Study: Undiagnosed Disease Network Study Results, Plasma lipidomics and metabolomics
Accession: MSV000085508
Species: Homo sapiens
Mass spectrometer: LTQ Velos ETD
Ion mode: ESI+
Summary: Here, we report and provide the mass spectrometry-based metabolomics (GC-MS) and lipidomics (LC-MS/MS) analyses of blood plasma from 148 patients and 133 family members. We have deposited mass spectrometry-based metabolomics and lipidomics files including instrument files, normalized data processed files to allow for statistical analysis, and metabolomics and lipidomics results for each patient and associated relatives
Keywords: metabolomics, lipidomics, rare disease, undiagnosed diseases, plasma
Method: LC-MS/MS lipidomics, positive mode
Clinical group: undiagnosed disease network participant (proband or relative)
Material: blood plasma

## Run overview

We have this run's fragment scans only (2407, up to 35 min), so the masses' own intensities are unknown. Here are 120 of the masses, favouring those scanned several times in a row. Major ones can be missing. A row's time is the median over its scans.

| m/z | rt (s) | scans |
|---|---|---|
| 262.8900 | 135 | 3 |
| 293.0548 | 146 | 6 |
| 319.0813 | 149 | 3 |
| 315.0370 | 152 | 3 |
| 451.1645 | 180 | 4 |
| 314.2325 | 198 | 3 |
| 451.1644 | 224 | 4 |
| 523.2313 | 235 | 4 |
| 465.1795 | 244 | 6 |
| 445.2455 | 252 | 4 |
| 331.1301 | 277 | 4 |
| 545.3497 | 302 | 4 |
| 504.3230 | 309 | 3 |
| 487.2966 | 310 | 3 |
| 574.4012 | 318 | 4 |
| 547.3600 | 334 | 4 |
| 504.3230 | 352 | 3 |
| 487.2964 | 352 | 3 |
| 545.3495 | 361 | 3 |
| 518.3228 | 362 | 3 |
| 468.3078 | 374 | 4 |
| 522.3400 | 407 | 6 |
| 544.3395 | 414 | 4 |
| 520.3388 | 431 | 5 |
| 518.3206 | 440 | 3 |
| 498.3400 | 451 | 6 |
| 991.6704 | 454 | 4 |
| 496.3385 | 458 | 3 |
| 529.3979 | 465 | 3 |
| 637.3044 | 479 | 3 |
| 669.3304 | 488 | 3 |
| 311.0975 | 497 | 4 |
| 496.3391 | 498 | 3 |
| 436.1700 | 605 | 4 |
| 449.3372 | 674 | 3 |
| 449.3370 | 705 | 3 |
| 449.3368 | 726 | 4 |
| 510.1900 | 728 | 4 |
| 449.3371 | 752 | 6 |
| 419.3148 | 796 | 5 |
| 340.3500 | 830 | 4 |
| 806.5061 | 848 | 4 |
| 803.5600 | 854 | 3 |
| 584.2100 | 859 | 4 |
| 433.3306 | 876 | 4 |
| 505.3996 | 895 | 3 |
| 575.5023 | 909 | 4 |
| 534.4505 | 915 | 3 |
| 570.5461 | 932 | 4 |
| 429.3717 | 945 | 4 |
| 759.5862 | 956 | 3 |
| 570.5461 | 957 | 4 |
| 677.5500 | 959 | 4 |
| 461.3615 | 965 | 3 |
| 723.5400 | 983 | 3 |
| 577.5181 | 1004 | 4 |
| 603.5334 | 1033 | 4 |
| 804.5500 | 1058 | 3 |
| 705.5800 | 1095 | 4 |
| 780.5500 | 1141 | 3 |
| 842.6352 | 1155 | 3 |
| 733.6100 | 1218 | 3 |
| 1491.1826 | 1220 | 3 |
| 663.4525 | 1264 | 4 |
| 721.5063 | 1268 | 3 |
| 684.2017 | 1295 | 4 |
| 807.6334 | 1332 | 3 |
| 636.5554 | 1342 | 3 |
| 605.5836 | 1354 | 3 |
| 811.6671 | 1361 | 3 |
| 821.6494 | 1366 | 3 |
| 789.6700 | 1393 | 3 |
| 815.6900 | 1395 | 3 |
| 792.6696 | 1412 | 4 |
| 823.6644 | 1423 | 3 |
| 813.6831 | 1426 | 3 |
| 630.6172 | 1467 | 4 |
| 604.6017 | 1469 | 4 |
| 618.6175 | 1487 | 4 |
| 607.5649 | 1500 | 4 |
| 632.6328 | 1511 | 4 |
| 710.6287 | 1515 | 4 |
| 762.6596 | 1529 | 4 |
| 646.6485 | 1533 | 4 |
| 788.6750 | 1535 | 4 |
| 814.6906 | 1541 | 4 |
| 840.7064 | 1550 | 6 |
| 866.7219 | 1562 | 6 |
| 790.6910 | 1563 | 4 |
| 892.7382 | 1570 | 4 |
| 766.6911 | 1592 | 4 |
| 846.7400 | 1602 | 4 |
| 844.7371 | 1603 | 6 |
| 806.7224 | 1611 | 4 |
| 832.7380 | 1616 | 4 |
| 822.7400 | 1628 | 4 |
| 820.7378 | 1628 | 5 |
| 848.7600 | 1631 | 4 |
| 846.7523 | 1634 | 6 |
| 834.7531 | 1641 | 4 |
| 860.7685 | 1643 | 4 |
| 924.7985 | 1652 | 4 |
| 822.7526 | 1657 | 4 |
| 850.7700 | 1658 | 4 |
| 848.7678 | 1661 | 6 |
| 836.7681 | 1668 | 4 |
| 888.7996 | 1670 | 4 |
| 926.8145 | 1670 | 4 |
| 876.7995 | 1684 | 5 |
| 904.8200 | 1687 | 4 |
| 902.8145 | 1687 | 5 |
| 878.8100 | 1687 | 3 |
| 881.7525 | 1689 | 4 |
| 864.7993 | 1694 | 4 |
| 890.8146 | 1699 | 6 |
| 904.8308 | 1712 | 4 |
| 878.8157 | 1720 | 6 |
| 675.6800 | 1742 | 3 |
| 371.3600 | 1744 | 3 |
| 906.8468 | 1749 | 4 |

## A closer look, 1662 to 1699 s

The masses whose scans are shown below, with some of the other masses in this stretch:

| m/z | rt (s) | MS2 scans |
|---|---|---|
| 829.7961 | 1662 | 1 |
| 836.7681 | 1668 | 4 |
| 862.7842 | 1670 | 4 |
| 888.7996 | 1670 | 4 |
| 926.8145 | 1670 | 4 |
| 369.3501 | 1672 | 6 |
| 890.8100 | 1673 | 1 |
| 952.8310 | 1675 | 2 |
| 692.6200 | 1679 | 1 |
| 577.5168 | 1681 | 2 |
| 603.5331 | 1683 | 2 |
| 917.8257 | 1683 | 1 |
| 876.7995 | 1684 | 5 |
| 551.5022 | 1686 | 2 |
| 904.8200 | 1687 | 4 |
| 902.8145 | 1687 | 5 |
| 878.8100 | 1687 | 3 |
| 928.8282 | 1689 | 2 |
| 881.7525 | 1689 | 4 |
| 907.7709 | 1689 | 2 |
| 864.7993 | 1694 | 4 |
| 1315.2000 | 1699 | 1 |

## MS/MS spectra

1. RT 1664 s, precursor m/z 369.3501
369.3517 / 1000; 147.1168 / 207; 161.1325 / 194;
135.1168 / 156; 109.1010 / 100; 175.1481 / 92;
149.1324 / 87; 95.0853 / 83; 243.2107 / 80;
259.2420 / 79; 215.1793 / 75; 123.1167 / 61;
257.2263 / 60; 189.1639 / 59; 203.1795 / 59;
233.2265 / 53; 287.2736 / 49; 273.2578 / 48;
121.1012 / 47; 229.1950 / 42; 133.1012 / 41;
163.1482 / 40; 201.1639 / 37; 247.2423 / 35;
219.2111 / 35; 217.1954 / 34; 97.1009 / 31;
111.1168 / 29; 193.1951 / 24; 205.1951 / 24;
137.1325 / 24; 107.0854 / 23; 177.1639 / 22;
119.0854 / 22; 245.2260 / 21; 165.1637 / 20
The ion is C27H45+. Estimated probability 1.00.
Peak assignments: 95.0853 C7H11+; 97.1009 C7H13+; 107.0854 C8H11+; 109.1010 C8H13+; 111.1168 C8H15+; 119.0854 C9H11+; 121.1012 C9H13+; 123.1167 C9H15+; 133.1012 C10H13+; 135.1168 C10H15+; 137.1325 C10H17+; 147.1168 C11H15+; 149.1324 C11H17+; 161.1325 C12H17+; 163.1482 C12H19+; 165.1637 C12H21+; 175.1481 C13H19+; 177.1639 C13H21+; 189.1639 C14H21+; 193.1951 C14H25+; 201.1639 C15H21+; 203.1795 C15H23+; 205.1951 C15H25+; 215.1793 C16H23+; 217.1954 C16H25+; 219.2111 C16H27+; 229.1950 C17H25+; 233.2265 C17H29+; 243.2107 C18H27+; 245.2260 C18H29+; 247.2423 C18H31+; 257.2263 C19H29+; 259.2420 C19H31+; 273.2578 C20H33+ loss of C7H12; 287.2736 C21H35+ loss of C6H10; 369.3517 precursor

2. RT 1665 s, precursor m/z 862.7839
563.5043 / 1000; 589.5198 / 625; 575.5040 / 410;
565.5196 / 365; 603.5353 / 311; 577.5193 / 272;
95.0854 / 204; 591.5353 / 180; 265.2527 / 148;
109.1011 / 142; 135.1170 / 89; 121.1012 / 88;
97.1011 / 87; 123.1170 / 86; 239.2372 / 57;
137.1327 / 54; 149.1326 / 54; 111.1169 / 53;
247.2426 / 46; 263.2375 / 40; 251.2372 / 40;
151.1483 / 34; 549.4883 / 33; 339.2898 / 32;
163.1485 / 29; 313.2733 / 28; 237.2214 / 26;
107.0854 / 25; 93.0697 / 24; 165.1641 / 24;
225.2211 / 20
triacylglycerol; TG 51:2; C54H100O6; [M+NH4]+.
Peak assignments: 95.0854 C7H11+; 97.1011 C7H13+; 109.1011 C8H13+; 111.1169 C8H15+; 121.1012 C9H13+; 123.1170 C9H15+; 135.1170 C10H15+; 137.1327 C10H17+; 149.1326 C11H17+; 239.2372 C16H31O+; 247.2426 C18H31+; 263.2375 C18H31O+; 265.2527 C18H33O+; 563.5043 C36H67O4+; 565.5196 C36H69O4+; 575.5040 C37H67O4+; 577.5193 C37H69O4+; 589.5198 C38H69O4+; 591.5353 C38H71O4+; 603.5353 C39H71O4+

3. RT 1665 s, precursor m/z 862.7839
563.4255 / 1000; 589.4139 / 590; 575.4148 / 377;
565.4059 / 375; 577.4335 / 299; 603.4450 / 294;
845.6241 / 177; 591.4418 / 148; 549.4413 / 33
Tentative composition C54H104NO6+. A better scan would help confirm this. Much of the strong signal is not assigned to this ion.

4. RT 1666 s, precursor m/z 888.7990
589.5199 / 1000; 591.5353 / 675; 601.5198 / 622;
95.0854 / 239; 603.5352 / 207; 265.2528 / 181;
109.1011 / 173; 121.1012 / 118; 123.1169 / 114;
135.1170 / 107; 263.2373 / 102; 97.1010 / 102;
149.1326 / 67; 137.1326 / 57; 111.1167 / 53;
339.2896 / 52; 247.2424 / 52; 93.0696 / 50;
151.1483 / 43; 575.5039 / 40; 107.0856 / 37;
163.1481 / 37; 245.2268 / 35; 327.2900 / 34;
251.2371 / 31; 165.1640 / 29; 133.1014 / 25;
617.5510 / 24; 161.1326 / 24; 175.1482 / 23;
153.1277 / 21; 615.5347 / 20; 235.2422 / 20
[M+NH4]+ of TG 53:3, C56H102O6 (rule-based lipid annotation). Only the total of carbons and double bonds is known.
Peak assignments: 93.0696 C7H9+; 95.0854 C7H11+; 97.1010 C7H13+; 109.1011 C8H13+; 111.1167 C8H15+; 121.1012 C9H13+; 123.1169 C9H15+; 135.1170 C10H15+; 137.1326 C10H17+; 149.1326 C11H17+; 151.1483 C11H19+; 247.2424 C18H31+; 263.2373 C18H31O+; 265.2528 C18H33O+; 339.2896 C21H39O3+; 575.5039 C37H67O4+; 589.5199 C38H69O4+; 591.5353 C38H71O4+; 601.5198 C39H69O4+; 603.5352 C39H71O4+

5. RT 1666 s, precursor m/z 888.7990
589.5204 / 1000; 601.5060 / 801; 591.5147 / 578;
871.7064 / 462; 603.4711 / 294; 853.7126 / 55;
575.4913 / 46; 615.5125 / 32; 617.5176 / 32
The ion is C56H106NO6+. Estimated probability 0.92. Class: Glycerolipids.
Peak assignments: 589.5204 C38H69O4+; 601.5060 C38H67NO4+•

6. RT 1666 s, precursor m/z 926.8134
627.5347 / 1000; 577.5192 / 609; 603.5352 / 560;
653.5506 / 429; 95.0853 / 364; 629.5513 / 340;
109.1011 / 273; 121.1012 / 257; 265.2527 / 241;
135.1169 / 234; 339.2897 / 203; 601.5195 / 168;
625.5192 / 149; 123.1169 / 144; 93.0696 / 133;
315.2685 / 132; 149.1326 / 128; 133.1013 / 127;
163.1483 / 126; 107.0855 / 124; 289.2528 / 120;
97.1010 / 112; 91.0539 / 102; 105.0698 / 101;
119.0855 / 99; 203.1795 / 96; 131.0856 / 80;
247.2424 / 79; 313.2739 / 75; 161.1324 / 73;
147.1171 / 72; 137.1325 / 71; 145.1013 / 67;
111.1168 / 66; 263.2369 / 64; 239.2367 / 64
Lipid: TG 56:5 (C59H104O6, [M+NH4]+). Only the total of carbons and double bonds is known.
Peak assignments: 91.0539 C7H7+; 93.0696 C7H9+; 95.0853 C7H11+; 97.1010 C7H13+; 105.0698 C8H9+; 107.0855 C8H11+; 109.1011 C8H13+; 111.1168 C8H15+; 119.0855 C9H11+; 121.1012 C9H13+; 123.1169 C9H15+; 131.0856 C10H11+; 133.1013 C10H13+; 135.1169 C10H15+; 137.1325 C10H17+; 145.1013 C11H13+; 147.1171 C11H15+; 149.1326 C11H17+; 161.1324 C12H17+; 163.1483 C12H19+; 203.1795 C15H23+; 239.2367 C16H31O+; 247.2424 C18H31+; 263.2369 C18H31O+; 265.2527 C18H33O+; 289.2528 C20H33O+; 313.2739 C19H37O3+; 315.2685 C22H35O+; 339.2897 C21H39O3+; 577.5192 C37H69O4+; 601.5195 C39H69O4+; 603.5352 C39H71O4+; 625.5192 C41H69O4+; 627.5347 C41H71O4+; 629.5513 C41H73O4+; 653.5506 C43H73O4+

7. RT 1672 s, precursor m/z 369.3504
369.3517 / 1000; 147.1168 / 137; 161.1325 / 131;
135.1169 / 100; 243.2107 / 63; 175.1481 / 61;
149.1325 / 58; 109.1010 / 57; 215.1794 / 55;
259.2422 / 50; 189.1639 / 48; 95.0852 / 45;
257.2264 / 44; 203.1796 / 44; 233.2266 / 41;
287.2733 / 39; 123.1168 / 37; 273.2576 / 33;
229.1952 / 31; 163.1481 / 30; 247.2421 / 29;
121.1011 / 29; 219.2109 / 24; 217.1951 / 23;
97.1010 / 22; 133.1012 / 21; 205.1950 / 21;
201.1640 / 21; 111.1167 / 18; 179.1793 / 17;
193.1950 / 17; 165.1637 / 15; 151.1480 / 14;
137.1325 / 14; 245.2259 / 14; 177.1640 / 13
The ion is C27H45+. Estimated probability 1.00. Class: Steroids and steroid derivatives.
Peak assignments: 95.0852 C7H11+; 97.1010 C7H13+; 109.1010 C8H13+; 111.1167 C8H15+; 121.1011 C9H13+; 123.1168 C9H15+; 133.1012 C10H13+; 135.1169 C10H15+; 137.1325 C10H17+; 147.1168 C11H15+; 149.1325 C11H17+; 151.1480 C11H19+; 161.1325 C12H17+; 163.1481 C12H19+; 165.1637 C12H21+; 175.1481 C13H19+; 177.1640 C13H21+; 179.1793 C13H23+; 189.1639 C14H21+; 193.1950 C14H25+; 201.1640 C15H21+; 203.1796 C15H23+; 205.1950 C15H25+; 215.1794 C16H23+; 217.1951 C16H25+; 219.2109 C16H27+; 229.1952 C17H25+; 233.2266 C17H29+; 243.2107 C18H27+; 245.2259 C18H29+; 247.2421 C18H31+; 257.2264 C19H29+; 259.2422 C19H31+; 273.2576 C20H33+ loss of C7H12; 287.2733 C21H35+ loss of C6H10; 369.3517 precursor

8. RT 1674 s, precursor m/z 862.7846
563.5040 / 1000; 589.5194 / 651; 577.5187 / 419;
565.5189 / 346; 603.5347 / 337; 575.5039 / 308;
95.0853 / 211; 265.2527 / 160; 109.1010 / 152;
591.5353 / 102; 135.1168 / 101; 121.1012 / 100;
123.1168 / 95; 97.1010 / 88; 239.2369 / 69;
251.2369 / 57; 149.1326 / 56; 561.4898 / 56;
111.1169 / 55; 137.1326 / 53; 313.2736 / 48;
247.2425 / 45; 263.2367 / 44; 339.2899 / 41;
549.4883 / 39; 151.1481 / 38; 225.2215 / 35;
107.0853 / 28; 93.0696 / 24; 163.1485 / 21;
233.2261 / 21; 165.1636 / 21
Level 3: TG 51:2 | C54H100O6 | [M+NH4]+. Sum composition; the individual chains are not resolved.
Peak assignments: 95.0853 C7H11+; 97.1010 C7H13+; 109.1010 C8H13+; 111.1169 C8H15+; 121.1012 C9H13+; 123.1168 C9H15+; 135.1168 C10H15+; 137.1326 C10H17+; 149.1326 C11H17+; 239.2369 C16H31O+; 247.2425 C18H31+; 251.2369 C17H31O+; 263.2367 C18H31O+; 265.2527 C18H33O+; 313.2736 C19H37O3+; 339.2899 C21H39O3+; 561.4898 C36H65O4+; 563.5040 C36H67O4+; 565.5189 C36H69O4+; 575.5039 C37H67O4+; 577.5187 C37H69O4+; 589.5194 C38H69O4+; 591.5353 C38H71O4+; 603.5347 C39H71O4+

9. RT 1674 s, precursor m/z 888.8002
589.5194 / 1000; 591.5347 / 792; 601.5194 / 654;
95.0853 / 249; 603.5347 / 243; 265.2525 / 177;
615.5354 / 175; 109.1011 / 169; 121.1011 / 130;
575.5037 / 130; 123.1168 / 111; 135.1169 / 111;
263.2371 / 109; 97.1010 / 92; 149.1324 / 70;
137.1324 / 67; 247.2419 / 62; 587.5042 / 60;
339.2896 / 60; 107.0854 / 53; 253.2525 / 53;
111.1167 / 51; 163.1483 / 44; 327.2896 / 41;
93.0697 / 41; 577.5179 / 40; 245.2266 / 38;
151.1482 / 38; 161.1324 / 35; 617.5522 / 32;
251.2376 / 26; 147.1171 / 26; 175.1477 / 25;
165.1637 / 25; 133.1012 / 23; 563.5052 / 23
Lipid: TG 53:3 (C56H102O6, [M+NH4]+).
Peak assignments: 93.0697 C7H9+; 95.0853 C7H11+; 97.1010 C7H13+; 107.0854 C8H11+; 109.1011 C8H13+; 111.1167 C8H15+; 121.1011 C9H13+; 123.1168 C9H15+; 135.1169 C10H15+; 137.1324 C10H17+; 149.1324 C11H17+; 163.1483 C12H19+; 247.2419 C18H31+; 253.2525 C17H33O+; 263.2371 C18H31O+; 265.2525 C18H33O+; 327.2896 C20H39O3+; 339.2896 C21H39O3+; 575.5037 C37H67O4+; 587.5042 C38H67O4+; 589.5194 C38H69O4+; 591.5347 C38H71O4+; 601.5194 C39H69O4+; 603.5347 C39H71O4+; 615.5354 C40H71O4+

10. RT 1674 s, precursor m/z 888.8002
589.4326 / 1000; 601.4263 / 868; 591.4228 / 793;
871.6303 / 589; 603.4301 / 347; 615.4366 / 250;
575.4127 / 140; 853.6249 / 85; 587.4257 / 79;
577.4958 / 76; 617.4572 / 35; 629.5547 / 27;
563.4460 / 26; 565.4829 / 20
Tentative composition C56H106NO6+. Much of the strong signal is not assigned to this ion.

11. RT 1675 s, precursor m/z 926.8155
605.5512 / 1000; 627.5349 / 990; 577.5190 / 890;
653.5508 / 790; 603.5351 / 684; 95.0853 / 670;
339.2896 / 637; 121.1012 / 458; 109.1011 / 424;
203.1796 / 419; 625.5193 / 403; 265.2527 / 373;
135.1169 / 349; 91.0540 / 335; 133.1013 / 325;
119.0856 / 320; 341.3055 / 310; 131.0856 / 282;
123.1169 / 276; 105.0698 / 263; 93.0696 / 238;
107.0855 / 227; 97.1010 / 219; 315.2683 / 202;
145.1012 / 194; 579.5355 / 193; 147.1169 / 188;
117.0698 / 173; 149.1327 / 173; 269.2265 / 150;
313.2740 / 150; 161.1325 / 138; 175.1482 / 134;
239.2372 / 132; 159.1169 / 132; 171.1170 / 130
[M+NH4]+ of TG 56:5, C59H104O6 (rule-based lipid annotation). Only the total of carbons and double bonds is known.
Peak assignments: 91.0540 C7H7+; 93.0696 C7H9+; 95.0853 C7H11+; 97.1010 C7H13+; 105.0698 C8H9+; 107.0855 C8H11+; 109.1011 C8H13+; 117.0698 C9H9+; 119.0856 C9H11+; 121.1012 C9H13+; 123.1169 C9H15+; 131.0856 C10H11+; 133.1013 C10H13+; 135.1169 C10H15+; 145.1012 C11H13+; 147.1169 C11H15+; 149.1327 C11H17+; 159.1169 C12H15+; 161.1325 C12H17+; 171.1170 C13H15+; 175.1482 C13H19+; 203.1796 C15H23+; 239.2372 C16H31O+; 265.2527 C18H33O+; 269.2265 C20H29+; 313.2740 C19H37O3+; 315.2683 C22H35O+; 339.2896 C21H39O3+; 341.3055 C21H41O3+; 577.5190 C37H69O4+; 579.5355 C37H71O4+; 603.5351 C39H71O4+; 605.5512 C39H73O4+; 625.5193 C41H69O4+; 627.5349 C41H71O4+; 653.5508 C43H73O4+

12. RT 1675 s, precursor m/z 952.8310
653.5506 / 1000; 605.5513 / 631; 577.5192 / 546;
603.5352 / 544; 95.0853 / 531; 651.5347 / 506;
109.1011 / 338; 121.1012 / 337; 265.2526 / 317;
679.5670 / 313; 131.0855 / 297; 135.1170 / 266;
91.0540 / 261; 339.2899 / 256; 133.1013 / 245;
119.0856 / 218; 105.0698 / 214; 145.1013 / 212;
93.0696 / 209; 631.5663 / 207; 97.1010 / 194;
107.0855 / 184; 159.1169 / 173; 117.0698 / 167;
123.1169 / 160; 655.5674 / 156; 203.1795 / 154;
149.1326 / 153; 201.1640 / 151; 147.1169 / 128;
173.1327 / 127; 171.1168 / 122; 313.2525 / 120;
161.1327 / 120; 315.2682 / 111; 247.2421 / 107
Lipid: TG 58:6 (C61H106O6, [M+NH4]+). Sum composition; the individual chains are not resolved.
Peak assignments: 91.0540 C7H7+; 93.0696 C7H9+; 95.0853 C7H11+; 97.1010 C7H13+; 105.0698 C8H9+; 107.0855 C8H11+; 109.1011 C8H13+; 117.0698 C9H9+; 119.0856 C9H11+; 121.1012 C9H13+; 123.1169 C9H15+; 131.0855 C10H11+; 133.1013 C10H13+; 135.1170 C10H15+; 145.1013 C11H13+; 147.1169 C11H15+; 149.1326 C11H17+; 159.1169 C12H15+; 161.1327 C12H17+; 171.1168 C13H15+; 173.1327 C13H17+; 201.1640 C15H21+; 203.1795 C15H23+; 247.2421 C18H31+; 265.2526 C18H33O+; 313.2525 C22H33O+; 315.2682 C22H35O+; 339.2899 C21H39O3+; 577.5192 C37H69O4+; 603.5352 C39H71O4+; 605.5513 C39H73O4+; 631.5663 C41H75O4+; 651.5347 C43H71O4+; 653.5506 C43H73O4+; 655.5674 C43H75O4+; 679.5670 C45H75O4+

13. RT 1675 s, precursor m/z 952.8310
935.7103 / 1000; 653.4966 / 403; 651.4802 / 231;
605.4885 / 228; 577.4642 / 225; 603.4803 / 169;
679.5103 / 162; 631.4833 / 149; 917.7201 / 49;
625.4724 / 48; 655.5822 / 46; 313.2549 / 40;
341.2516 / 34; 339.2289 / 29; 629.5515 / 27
Tentative composition C61H110NO6+. Much of the strong signal is not assigned to this ion.

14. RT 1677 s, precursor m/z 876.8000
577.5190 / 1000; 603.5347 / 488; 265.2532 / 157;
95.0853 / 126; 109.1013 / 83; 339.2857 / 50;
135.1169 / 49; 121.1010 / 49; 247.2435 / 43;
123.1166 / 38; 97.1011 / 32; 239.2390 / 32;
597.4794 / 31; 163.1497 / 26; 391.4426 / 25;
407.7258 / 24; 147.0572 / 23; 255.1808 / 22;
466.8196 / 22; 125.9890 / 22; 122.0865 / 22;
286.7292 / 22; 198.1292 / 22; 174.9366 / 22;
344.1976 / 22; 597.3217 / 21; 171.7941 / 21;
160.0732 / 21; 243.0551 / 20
[M+NH4]+ of TG 52:2, C55H102O6 (rule-based lipid annotation). Sum composition; the individual chains are not resolved.
Peak assignments: 95.0853 C7H11+; 109.1013 C8H13+; 121.1010 C9H13+; 135.1169 C10H15+; 265.2532 C18H33O+; 577.5190 C37H69O4+; 603.5347 C39H71O4+

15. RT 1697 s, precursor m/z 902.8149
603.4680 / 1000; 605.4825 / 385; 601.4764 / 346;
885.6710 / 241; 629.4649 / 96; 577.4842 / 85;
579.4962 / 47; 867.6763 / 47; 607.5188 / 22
Tentative composition C57H108NO6+. Much of the strong signal is not assigned to this ion.

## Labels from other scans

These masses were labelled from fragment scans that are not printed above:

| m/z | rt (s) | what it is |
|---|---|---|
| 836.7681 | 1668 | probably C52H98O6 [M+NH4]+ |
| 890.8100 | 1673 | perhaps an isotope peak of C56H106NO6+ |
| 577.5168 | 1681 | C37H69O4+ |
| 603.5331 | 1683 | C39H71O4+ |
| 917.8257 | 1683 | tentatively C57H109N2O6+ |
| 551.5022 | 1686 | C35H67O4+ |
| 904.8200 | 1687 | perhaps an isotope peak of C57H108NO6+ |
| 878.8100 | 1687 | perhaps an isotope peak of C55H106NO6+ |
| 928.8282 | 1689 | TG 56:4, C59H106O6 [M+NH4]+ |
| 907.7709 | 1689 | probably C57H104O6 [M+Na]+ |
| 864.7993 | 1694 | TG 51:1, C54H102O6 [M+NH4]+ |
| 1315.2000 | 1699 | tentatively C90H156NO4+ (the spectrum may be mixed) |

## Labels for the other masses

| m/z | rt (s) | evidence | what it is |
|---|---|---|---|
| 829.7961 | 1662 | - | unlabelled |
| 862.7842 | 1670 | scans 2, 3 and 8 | TG 51:2, C54H100O6 [M+NH4]+ |
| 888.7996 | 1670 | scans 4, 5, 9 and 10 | TG 53:3, C56H102O6 [M+NH4]+ |
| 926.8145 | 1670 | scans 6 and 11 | TG 56:5, C59H104O6 [M+NH4]+ |
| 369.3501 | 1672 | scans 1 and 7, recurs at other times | C27H45+ (perhaps background, or a peak's tail) |
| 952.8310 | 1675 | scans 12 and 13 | TG 58:6, C61H106O6 [M+NH4]+ |
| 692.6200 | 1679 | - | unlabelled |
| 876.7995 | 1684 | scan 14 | TG 52:2, C55H102O6 [M+NH4]+ |
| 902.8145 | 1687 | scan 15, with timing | probably [M+NH4]+ of the molecule that gives 907.7709 (C57H104O6) |
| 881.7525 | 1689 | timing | probably [M+Na]+ of the molecule that gives 876.7995 (TG 52:2) |

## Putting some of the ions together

- At 1684 s, 2 masses probably come from one molecule, TG 52:2 (C55H102O6): 876.7995 [M+NH4]+ and 881.7525 [M+Na]+.
- At 1689 s, 2 masses probably come from one molecule, C57H104O6: 907.7709 [M+Na]+ and 902.8145 [M+NH4]+.